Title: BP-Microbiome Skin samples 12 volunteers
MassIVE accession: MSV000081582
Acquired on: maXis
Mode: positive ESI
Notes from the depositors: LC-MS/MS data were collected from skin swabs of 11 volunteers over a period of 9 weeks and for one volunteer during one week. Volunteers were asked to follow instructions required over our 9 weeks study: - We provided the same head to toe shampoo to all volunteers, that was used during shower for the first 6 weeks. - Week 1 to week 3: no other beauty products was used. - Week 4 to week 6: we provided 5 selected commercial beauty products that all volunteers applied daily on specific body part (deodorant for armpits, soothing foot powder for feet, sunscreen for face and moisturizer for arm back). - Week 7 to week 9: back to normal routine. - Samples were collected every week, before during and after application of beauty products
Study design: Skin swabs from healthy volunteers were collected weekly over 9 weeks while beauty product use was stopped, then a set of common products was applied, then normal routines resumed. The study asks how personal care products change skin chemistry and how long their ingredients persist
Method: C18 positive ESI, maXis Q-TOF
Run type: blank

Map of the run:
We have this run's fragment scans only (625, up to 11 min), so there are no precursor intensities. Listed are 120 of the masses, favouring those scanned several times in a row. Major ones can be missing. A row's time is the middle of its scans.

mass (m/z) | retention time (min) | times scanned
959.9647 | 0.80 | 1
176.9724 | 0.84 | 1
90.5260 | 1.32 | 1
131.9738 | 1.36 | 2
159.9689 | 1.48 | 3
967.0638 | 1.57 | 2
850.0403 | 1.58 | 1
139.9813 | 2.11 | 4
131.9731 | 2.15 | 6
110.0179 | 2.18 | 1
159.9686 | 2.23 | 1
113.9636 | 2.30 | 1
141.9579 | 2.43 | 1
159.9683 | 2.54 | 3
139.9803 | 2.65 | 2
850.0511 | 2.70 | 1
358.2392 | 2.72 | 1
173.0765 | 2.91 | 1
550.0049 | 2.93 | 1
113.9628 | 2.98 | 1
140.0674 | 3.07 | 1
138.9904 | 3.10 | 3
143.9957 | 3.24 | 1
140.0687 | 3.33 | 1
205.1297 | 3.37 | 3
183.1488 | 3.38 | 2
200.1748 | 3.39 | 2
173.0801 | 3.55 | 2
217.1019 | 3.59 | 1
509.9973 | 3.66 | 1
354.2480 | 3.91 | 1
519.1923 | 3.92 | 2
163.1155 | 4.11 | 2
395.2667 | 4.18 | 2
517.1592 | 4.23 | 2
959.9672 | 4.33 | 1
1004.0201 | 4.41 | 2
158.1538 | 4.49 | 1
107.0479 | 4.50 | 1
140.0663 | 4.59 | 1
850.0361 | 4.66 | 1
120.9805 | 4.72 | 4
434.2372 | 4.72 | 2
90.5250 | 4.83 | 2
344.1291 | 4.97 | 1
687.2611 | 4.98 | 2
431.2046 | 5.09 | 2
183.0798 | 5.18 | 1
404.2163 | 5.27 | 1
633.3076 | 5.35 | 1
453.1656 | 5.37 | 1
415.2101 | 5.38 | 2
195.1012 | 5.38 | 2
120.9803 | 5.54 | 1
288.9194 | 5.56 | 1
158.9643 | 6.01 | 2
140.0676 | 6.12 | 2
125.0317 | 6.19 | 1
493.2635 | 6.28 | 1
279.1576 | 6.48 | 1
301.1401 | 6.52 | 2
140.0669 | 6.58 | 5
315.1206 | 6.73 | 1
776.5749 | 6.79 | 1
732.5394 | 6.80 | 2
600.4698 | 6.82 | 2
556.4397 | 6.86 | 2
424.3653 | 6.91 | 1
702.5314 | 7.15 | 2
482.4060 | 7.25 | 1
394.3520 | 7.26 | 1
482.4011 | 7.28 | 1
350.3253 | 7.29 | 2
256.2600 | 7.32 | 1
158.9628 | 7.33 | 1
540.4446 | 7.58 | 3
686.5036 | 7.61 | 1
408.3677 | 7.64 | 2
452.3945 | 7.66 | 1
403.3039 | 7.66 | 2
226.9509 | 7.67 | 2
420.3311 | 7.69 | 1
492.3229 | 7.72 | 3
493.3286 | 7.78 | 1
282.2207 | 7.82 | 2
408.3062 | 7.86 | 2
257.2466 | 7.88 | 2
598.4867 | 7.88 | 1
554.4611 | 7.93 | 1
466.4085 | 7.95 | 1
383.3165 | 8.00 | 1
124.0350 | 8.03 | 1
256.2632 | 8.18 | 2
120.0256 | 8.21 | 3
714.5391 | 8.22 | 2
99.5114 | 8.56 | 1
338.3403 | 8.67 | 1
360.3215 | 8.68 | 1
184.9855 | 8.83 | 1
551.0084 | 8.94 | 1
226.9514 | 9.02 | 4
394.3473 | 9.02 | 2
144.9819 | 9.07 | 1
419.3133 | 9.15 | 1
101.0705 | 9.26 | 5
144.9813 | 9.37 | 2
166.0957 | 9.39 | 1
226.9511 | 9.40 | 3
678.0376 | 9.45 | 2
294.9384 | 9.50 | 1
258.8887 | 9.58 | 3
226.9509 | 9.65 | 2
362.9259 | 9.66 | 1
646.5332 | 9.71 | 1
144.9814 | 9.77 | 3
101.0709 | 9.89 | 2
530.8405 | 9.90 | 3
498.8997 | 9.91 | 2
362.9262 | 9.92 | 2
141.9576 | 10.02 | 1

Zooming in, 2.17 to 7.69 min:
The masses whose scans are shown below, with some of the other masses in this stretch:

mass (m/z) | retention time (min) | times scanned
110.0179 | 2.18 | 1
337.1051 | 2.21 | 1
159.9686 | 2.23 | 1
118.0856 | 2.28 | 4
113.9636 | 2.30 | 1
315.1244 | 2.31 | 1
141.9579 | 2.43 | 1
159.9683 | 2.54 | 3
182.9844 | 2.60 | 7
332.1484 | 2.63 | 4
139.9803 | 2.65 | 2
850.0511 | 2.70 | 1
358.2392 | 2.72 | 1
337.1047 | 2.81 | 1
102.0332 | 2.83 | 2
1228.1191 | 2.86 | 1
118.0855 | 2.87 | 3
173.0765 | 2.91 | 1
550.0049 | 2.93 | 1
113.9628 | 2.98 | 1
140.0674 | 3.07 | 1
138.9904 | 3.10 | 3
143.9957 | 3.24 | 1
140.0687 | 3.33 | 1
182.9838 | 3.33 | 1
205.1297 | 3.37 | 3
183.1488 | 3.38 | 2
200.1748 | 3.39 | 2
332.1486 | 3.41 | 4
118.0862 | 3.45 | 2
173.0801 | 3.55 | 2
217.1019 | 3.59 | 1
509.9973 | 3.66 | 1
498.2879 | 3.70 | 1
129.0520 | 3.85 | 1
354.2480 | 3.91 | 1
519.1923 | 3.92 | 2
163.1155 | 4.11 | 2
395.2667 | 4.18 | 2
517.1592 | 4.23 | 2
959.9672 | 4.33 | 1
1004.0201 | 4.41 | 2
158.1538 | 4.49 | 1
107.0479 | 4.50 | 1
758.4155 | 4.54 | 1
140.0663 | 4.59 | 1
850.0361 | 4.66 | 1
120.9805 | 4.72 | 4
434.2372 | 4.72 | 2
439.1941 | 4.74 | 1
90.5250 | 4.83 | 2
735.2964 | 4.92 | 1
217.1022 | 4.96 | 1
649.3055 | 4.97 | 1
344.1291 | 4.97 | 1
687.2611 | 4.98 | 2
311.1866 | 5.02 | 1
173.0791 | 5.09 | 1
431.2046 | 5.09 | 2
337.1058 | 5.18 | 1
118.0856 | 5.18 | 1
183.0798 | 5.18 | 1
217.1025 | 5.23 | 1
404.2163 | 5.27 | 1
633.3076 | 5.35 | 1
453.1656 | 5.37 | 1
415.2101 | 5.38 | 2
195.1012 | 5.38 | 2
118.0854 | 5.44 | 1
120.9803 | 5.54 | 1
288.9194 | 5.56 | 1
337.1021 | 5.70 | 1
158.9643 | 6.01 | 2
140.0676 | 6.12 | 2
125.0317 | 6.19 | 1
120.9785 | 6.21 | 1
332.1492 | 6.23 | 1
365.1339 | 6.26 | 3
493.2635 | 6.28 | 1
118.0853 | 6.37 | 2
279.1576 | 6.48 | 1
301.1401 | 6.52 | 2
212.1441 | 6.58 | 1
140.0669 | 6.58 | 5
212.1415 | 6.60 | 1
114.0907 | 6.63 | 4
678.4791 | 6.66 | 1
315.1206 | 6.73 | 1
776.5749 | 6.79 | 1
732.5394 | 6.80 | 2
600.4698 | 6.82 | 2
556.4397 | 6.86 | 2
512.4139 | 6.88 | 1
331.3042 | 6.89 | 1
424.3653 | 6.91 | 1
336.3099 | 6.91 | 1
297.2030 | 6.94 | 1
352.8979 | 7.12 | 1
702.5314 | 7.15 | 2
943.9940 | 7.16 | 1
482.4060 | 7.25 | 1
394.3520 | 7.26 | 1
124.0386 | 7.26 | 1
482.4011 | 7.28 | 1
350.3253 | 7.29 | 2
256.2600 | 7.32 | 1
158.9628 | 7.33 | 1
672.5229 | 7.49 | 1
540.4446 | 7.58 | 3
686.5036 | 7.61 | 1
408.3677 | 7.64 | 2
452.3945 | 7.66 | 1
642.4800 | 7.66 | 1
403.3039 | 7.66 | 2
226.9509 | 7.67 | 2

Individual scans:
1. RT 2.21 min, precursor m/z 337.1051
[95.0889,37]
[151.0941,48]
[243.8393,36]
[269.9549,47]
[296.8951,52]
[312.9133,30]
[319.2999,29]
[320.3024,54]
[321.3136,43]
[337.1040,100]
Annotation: Ion formula probably C18H18NaO5+. This ion alone may not settle the call. Much of the strong signal is not assigned to this ion.

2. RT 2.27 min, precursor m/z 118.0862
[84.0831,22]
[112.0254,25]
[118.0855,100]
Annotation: Ion formula probably C5H12NO2+. A better scan would help confirm this.

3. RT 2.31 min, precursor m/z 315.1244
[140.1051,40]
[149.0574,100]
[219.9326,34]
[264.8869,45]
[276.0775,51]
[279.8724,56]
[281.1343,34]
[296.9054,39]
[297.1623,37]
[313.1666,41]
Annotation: Ion formula probably C18H19O5+. A better scan would help confirm this. Much of the strong signal is not assigned to this ion.

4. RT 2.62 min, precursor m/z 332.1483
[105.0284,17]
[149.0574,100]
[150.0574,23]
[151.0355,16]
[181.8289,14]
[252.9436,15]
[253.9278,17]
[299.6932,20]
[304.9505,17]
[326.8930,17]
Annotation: Ion formula probably C18H22NO5+. A better scan would help confirm this. Much of the strong signal is not assigned to this ion.

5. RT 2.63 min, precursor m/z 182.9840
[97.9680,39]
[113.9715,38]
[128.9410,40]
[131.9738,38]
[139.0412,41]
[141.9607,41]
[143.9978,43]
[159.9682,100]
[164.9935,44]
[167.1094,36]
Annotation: Reads as inorganic or metal-containing ion. A better scan would help confirm this. Estimated probability 0.75.

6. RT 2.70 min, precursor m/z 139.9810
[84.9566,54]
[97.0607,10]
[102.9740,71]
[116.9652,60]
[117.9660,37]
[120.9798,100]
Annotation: Reads as inorganic or metal-containing ion. A better scan would help confirm this. Estimated probability 0.69.

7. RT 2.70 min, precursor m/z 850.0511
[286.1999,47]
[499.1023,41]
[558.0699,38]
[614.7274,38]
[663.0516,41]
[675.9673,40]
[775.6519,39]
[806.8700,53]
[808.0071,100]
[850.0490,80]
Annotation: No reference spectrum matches. Formula: undetermined. Mass differences fit C3H6 to 808.0071.

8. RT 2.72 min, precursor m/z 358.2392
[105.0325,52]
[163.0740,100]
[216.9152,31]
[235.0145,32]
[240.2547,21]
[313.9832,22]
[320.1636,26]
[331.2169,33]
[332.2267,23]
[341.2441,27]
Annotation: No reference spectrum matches. Ranked ion formulas (unconfirmed): C19H36NO3S+ 0.40; C22H32NO3+ 0.15.

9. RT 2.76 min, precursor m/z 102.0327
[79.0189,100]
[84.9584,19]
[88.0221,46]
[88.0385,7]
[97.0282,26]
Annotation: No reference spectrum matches. Formula: undetermined.

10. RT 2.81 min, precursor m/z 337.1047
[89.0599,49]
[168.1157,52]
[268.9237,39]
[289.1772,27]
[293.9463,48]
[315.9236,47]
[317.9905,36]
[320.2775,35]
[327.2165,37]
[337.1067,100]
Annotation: Ion formula probably C18H18NaO5+. This ion alone may not settle the call. Much of the strong signal is not assigned to this ion.

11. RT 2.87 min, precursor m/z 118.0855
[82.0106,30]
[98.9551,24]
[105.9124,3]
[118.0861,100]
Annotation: Ion formula probably C5H12NO2+. A better scan would help confirm this.

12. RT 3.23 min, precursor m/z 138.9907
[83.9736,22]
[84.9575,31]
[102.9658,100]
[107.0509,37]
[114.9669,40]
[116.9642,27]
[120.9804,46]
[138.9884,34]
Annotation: Reads as inorganic or metal-containing ion. Estimated probability 0.80.

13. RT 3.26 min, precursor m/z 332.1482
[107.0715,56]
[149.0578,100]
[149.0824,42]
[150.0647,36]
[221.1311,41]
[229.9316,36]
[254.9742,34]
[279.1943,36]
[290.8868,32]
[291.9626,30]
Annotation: Ion formula probably C18H22NO5+. A better scan would help confirm this. Much of the strong signal is not assigned to this ion.

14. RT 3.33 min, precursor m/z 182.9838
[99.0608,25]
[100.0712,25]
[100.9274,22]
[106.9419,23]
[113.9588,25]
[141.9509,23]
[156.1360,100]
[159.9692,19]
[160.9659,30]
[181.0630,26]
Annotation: Reads as inorganic or metal-containing ion. A better scan would help confirm this. Estimated probability 0.75.

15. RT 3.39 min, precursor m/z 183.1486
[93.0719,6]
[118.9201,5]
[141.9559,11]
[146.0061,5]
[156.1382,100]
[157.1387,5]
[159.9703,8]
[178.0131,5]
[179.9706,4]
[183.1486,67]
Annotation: Ion C10H19N2O+, likely [M+H]+ of C10H18N2O; structure open. A better scan would help confirm this. Estimated probability 0.89.
Annotated peaks:
  183.1486: precursor
  156.1382: C9H18NO+ loss of HCN

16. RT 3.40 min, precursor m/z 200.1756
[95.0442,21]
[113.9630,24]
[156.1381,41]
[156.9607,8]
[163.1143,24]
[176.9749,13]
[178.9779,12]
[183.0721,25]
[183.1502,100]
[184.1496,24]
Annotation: Appears at about the same time as scan 15, and together they fit one molecule, C10H18N2O, as [M+H]+ there and [M+NH4]+ here. The ion is then C10H22N3O+.

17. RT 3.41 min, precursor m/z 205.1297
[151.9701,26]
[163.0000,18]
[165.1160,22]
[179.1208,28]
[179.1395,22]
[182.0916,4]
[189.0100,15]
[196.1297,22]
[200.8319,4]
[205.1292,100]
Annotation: Comes out with scan 15, and the two masses fit one molecule, C10H18N2O, as [M+H]+ there and [M+Na]+ here. So this ion is probably C10H18N2NaO+.

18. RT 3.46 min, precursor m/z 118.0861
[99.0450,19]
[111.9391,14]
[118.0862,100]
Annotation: Ion formula probably C5H12NO2+. A better scan would help confirm this.

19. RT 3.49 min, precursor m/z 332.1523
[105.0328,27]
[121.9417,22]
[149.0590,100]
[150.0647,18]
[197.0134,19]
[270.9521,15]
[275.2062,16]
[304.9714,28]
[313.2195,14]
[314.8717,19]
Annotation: Ion formula probably C18H22NO5+. A better scan would help confirm this. Much of the strong signal is not assigned to this ion.

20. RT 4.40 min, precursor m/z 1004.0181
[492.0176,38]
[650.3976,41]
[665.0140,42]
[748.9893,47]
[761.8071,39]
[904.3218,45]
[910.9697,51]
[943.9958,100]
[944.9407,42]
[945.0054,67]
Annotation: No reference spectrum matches. Formula: undetermined. Mass differences fit C3H9N to 944.9407, C2H4O2 to 943.9958.

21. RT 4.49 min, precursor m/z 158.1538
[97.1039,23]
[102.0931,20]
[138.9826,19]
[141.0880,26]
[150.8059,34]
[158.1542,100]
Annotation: Ion formula probably C9H20NO+.

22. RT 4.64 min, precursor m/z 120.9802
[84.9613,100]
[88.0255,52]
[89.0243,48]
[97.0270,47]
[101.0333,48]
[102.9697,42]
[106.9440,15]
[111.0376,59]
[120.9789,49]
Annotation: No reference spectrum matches. Formula: undetermined. Mass differences fit H2O to 102.9697.

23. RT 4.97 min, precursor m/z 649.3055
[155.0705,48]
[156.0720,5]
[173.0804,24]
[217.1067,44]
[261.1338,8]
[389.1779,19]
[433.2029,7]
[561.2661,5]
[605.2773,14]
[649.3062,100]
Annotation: Ion formula probably C30H49O15+. This ion alone may not settle the call. Estimated probability 0.90.
Annotated peaks:
  649.3062: precursor
  605.2773: C28H45O14+ loss of C2H4O
  433.2029: C20H33O10+
  389.1779: C18H29O9+
  261.1338: C12H21O6+
  217.1067: C10H17O5+
  173.0804: C8H13O4+
  155.0705: C8H11O3+

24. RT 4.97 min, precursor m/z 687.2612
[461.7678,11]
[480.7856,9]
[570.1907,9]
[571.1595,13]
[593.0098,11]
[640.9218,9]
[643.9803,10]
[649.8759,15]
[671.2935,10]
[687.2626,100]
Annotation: Ion formula probably C30H48KO15+. This ion alone may not settle the call.

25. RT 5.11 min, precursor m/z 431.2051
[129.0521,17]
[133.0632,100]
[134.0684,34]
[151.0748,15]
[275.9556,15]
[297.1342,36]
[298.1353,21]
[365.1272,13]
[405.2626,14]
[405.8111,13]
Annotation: Ion formula probably C24H31O7+. A better scan would help confirm this.

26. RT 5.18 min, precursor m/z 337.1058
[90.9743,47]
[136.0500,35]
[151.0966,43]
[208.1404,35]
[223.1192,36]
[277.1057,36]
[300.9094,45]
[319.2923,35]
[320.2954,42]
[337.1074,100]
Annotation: Ion formula probably C18H18NaO5+. This ion alone may not settle the call. Much of the strong signal is not assigned to this ion.

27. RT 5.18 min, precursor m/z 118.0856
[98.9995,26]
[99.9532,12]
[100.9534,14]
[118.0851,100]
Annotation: Ion formula probably C5H12NO2+.

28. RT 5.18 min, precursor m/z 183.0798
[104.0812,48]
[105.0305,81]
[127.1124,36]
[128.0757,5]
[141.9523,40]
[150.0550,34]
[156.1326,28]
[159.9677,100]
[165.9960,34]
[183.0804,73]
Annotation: Composition C13H11O+; not identified further. A better scan would help confirm this. Much of the strong signal is not assigned to this ion.

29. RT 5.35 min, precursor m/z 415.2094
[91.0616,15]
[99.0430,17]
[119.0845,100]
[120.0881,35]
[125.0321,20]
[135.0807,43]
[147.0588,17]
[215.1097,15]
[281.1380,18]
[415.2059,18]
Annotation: Composition C24H31O6+; not identified further. A better scan would help confirm this.

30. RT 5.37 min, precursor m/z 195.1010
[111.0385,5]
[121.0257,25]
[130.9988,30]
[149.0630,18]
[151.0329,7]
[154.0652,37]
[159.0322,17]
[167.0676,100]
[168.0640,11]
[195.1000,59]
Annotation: Ion C11H15O3+, likely [M+H]+ of C11H14O3; structure open. Much of the strong signal is not assigned to this ion.

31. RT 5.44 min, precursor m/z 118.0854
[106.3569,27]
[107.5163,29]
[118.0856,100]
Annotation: Composition C5H12NO2+; not identified further. A better scan would help confirm this.

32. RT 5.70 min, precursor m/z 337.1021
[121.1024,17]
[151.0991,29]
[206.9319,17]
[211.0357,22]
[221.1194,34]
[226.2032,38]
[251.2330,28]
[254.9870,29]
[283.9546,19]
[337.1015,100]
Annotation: Ion formula probably C18H18NaO5+. This ion alone may not settle the call.

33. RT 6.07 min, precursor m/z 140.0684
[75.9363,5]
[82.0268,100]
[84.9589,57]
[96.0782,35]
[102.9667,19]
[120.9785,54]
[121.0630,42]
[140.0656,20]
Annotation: Ion formula probably C5H11NNaO2+. This ion alone may not settle the call.

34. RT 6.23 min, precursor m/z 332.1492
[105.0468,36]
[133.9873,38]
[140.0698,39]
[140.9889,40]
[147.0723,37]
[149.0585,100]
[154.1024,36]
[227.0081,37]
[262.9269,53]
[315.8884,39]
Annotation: Ion formula probably C18H22NO5+. Much of the strong signal is not assigned to this ion.

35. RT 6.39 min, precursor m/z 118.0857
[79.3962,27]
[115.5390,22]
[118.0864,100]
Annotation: Ion formula probably C5H12NO2+. A better scan would help confirm this.

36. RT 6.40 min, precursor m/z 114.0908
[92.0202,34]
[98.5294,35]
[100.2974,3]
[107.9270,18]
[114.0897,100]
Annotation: Ion formula probably C6H12NO+. A better scan would help confirm this.

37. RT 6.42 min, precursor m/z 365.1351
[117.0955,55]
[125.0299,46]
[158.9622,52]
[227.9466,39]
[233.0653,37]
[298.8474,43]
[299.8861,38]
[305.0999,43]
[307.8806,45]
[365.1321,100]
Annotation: Ion formula probably C20H22NaO5+. This ion alone may not settle the call. Much of the strong signal is not assigned to this ion.

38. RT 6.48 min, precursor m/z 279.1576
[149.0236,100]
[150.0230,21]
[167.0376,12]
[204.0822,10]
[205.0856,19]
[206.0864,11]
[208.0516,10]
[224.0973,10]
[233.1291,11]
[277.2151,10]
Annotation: Ion C16H23O4+, likely [M+H]+ of C16H22O4; structure open. Estimated probability 0.86. Class: Benzene and substituted derivatives.
Chance of each structure for C16H22O4 [M+H]+:
  0.18 Dibutyl phthalate, CCCCOC(=O)c1ccccc1C(=O)OCCCC
  0.03 Diisobutyl phthalate, CC(C)COC(=O)c1ccccc1C(=O)OCC(C)C
  0.79 other
Annotated peaks:
  205.0856: C12H13O3+ loss of C4H10O
  149.0236: C8H5O3+ loss of C8H18O

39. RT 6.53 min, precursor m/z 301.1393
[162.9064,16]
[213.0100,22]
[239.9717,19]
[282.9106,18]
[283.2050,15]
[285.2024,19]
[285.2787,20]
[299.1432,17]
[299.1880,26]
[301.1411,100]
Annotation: Elutes with scan 38, and the two masses fit one molecule, C16H22O4, as [M+H]+ there and [M+Na]+ here. That would make the ion C16H22NaO4+.

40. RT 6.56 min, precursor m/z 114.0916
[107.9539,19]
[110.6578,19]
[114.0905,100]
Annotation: Ion formula probably C6H12NO+. A better scan would help confirm this.

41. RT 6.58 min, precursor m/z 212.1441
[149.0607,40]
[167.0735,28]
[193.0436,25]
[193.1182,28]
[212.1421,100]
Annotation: Ion formula probably C15H18N+. A better scan would help confirm this.

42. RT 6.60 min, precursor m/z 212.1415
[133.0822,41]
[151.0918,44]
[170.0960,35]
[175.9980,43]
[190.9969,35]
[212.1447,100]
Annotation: Ion formula probably C15H18N+. A better scan would help confirm this.

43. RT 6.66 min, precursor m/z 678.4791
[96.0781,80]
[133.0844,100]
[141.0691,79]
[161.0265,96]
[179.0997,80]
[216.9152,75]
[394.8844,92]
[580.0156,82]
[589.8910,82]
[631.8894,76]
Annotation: Ion formula probably C35H68NO11+. A better scan would help confirm this. Much of the strong signal is not assigned to this ion.

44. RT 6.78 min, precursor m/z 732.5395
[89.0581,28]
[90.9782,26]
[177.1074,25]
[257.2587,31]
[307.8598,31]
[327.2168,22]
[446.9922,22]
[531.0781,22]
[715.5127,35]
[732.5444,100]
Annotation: Ion formula probably C36H78NO13+. A better scan would help confirm this. Much of the strong signal is not assigned to this ion.

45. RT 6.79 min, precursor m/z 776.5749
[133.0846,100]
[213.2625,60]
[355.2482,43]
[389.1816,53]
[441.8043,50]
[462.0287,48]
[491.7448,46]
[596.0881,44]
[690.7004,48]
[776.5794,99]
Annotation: Ion formula probably C38H82NO14+. A better scan would help confirm this. Much of the strong signal is not assigned to this ion.

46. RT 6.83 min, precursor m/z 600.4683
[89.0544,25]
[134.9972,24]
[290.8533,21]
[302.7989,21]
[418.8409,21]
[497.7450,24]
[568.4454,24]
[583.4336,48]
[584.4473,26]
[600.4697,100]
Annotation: Composition C30H66NO10+; not identified further. A better scan would help confirm this. Much of the strong signal is not assigned to this ion.

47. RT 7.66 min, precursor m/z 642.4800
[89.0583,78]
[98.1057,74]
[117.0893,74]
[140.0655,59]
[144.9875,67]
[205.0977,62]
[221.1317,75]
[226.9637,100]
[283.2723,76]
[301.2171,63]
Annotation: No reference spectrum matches. Formula: undetermined.

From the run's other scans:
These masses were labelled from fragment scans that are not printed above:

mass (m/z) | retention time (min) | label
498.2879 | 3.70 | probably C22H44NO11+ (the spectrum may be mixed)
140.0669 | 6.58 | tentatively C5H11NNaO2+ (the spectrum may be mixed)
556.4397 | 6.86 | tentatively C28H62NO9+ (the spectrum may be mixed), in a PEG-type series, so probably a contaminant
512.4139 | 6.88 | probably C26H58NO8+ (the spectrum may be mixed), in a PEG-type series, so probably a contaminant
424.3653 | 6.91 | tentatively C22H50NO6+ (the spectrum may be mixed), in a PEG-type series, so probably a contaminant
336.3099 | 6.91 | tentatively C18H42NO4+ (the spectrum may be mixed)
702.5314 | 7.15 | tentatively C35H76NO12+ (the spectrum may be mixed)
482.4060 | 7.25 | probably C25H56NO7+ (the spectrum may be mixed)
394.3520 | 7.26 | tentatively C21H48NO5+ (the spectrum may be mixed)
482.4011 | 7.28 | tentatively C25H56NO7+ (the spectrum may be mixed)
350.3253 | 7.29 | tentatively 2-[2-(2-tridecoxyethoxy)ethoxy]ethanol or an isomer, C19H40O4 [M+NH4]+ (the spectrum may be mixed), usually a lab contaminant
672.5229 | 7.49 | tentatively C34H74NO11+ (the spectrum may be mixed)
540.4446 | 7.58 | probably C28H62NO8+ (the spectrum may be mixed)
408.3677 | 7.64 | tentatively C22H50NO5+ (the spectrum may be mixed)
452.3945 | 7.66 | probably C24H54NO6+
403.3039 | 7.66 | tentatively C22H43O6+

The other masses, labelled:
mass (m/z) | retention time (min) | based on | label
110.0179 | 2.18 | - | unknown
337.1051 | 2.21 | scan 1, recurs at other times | tentatively C18H18NaO5+ (the spectrum may be mixed) (perhaps background, or a peak's tail)
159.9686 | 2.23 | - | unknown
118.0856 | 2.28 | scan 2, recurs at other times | tentatively C5H12NO2+ (perhaps background, or a peak's tail)
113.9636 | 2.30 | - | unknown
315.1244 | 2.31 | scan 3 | tentatively C18H19O5+ (the spectrum may be mixed)
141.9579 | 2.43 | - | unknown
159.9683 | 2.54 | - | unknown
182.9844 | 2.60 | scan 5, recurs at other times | probably an inorganic or metal-containing ion (perhaps background, or a peak's tail)
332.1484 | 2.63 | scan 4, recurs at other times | tentatively C18H22NO5+ (the spectrum may be mixed) (perhaps background, or a peak's tail)
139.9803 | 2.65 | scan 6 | probably an inorganic or metal-containing ion
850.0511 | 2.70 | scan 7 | unknown
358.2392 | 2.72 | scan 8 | unknown
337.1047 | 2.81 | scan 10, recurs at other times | tentatively C18H18NaO5+ (the spectrum may be mixed) (perhaps background, or a peak's tail)
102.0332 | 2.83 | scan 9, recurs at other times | unknown (perhaps background, or a peak's tail)
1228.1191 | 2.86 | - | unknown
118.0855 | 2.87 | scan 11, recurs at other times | tentatively C5H12NO2+ (perhaps background, or a peak's tail)
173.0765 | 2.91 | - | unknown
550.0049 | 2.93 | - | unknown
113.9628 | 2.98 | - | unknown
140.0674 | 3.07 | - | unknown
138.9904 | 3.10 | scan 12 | probably an inorganic or metal-containing ion
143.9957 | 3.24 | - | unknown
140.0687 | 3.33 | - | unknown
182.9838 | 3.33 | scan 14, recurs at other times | probably an inorganic or metal-containing ion (perhaps background, or a peak's tail)
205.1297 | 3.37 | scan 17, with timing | probably [M+Na]+ of the molecule that gives 183.1488 (C10H18N2O)
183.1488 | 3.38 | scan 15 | probably C10H18N2O [M+H]+
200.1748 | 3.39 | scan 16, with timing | probably [M+NH4]+ of the molecule that gives 183.1488 (C10H18N2O)
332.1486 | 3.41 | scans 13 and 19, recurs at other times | tentatively C18H22NO5+ (the spectrum may be mixed) (perhaps background, or a peak's tail)
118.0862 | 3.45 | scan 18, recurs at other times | tentatively C5H12NO2+ (perhaps background, or a peak's tail)
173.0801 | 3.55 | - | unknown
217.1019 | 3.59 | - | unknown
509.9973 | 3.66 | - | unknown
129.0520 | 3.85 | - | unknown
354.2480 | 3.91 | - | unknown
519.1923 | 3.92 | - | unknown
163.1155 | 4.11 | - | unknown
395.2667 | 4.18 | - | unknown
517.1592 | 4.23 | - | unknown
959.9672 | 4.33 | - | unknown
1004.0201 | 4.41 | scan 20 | unknown
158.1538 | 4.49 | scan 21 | tentatively C9H20NO+
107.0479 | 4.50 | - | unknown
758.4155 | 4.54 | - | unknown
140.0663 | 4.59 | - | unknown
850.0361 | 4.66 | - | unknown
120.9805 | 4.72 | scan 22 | unknown
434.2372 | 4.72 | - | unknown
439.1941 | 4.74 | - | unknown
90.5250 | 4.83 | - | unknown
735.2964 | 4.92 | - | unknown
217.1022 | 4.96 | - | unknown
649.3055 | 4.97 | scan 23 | tentatively C30H49O15+
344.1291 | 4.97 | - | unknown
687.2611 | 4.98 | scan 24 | tentatively C30H48KO15+
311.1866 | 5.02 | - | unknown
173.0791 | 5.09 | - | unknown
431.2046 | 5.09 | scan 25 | tentatively C24H31O7+
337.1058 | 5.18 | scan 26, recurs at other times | tentatively C18H18NaO5+ (the spectrum may be mixed) (perhaps background, or a peak's tail)
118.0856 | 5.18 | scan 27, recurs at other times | tentatively C5H12NO2+ (perhaps background, or a peak's tail)
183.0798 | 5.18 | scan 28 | probably C13H11O+ (the spectrum may be mixed)
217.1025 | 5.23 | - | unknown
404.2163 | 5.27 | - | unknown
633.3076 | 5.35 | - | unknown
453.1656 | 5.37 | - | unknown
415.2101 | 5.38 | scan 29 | probably C24H31O6+
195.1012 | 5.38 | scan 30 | probably C11H14O3 [M+H]+ (the spectrum may be mixed)
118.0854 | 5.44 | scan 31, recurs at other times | probably C5H12NO2+ (perhaps background, or a peak's tail)
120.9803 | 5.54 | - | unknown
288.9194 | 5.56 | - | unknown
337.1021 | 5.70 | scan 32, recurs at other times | tentatively C18H18NaO5+ (perhaps background, or a peak's tail)
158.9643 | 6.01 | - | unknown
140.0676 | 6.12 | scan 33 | tentatively C5H11NNaO2+
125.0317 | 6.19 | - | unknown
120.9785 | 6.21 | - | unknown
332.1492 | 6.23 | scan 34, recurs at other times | tentatively C18H22NO5+ (the spectrum may be mixed) (perhaps background, or a peak's tail)
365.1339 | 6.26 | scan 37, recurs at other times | tentatively C20H22NaO5+ (the spectrum may be mixed) (perhaps background, or a peak's tail)
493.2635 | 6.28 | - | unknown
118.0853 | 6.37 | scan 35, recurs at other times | tentatively C5H12NO2+ (perhaps background, or a peak's tail)
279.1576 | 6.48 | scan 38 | probably C16H22O4 [M+H]+
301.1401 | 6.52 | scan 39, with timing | probably [M+Na]+ of the molecule that gives 279.1576 (C16H22O4)
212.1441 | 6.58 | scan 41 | tentatively C15H18N+
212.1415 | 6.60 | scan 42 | tentatively C15H18N+
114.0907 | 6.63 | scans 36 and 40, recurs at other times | tentatively C6H12NO+ (perhaps background, or a peak's tail)
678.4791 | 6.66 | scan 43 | tentatively C35H68NO11+ (the spectrum may be mixed)
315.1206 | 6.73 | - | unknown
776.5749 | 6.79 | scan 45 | tentatively C38H82NO14+ (the spectrum may be mixed)
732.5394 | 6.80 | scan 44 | tentatively C36H78NO13+ (the spectrum may be mixed)
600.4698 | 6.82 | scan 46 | probably C30H66NO10+ (the spectrum may be mixed), in a PEG-type series, so probably a contaminant
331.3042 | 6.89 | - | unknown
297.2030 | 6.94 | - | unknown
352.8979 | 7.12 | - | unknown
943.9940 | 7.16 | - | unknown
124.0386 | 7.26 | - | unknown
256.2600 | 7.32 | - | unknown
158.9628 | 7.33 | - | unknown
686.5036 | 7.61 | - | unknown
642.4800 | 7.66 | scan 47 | unknown
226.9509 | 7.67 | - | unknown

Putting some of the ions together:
- At 3.38 min, 3 masses probably come from one molecule, C10H18N2O: 183.1488 [M+H]+, 205.1297 [M+Na]+ and 200.1748 [M+NH4]+.
- At 6.48 min, 2 masses probably come from one molecule, C16H22O4: 279.1576 [M+H]+ and 301.1401 [M+Na]+.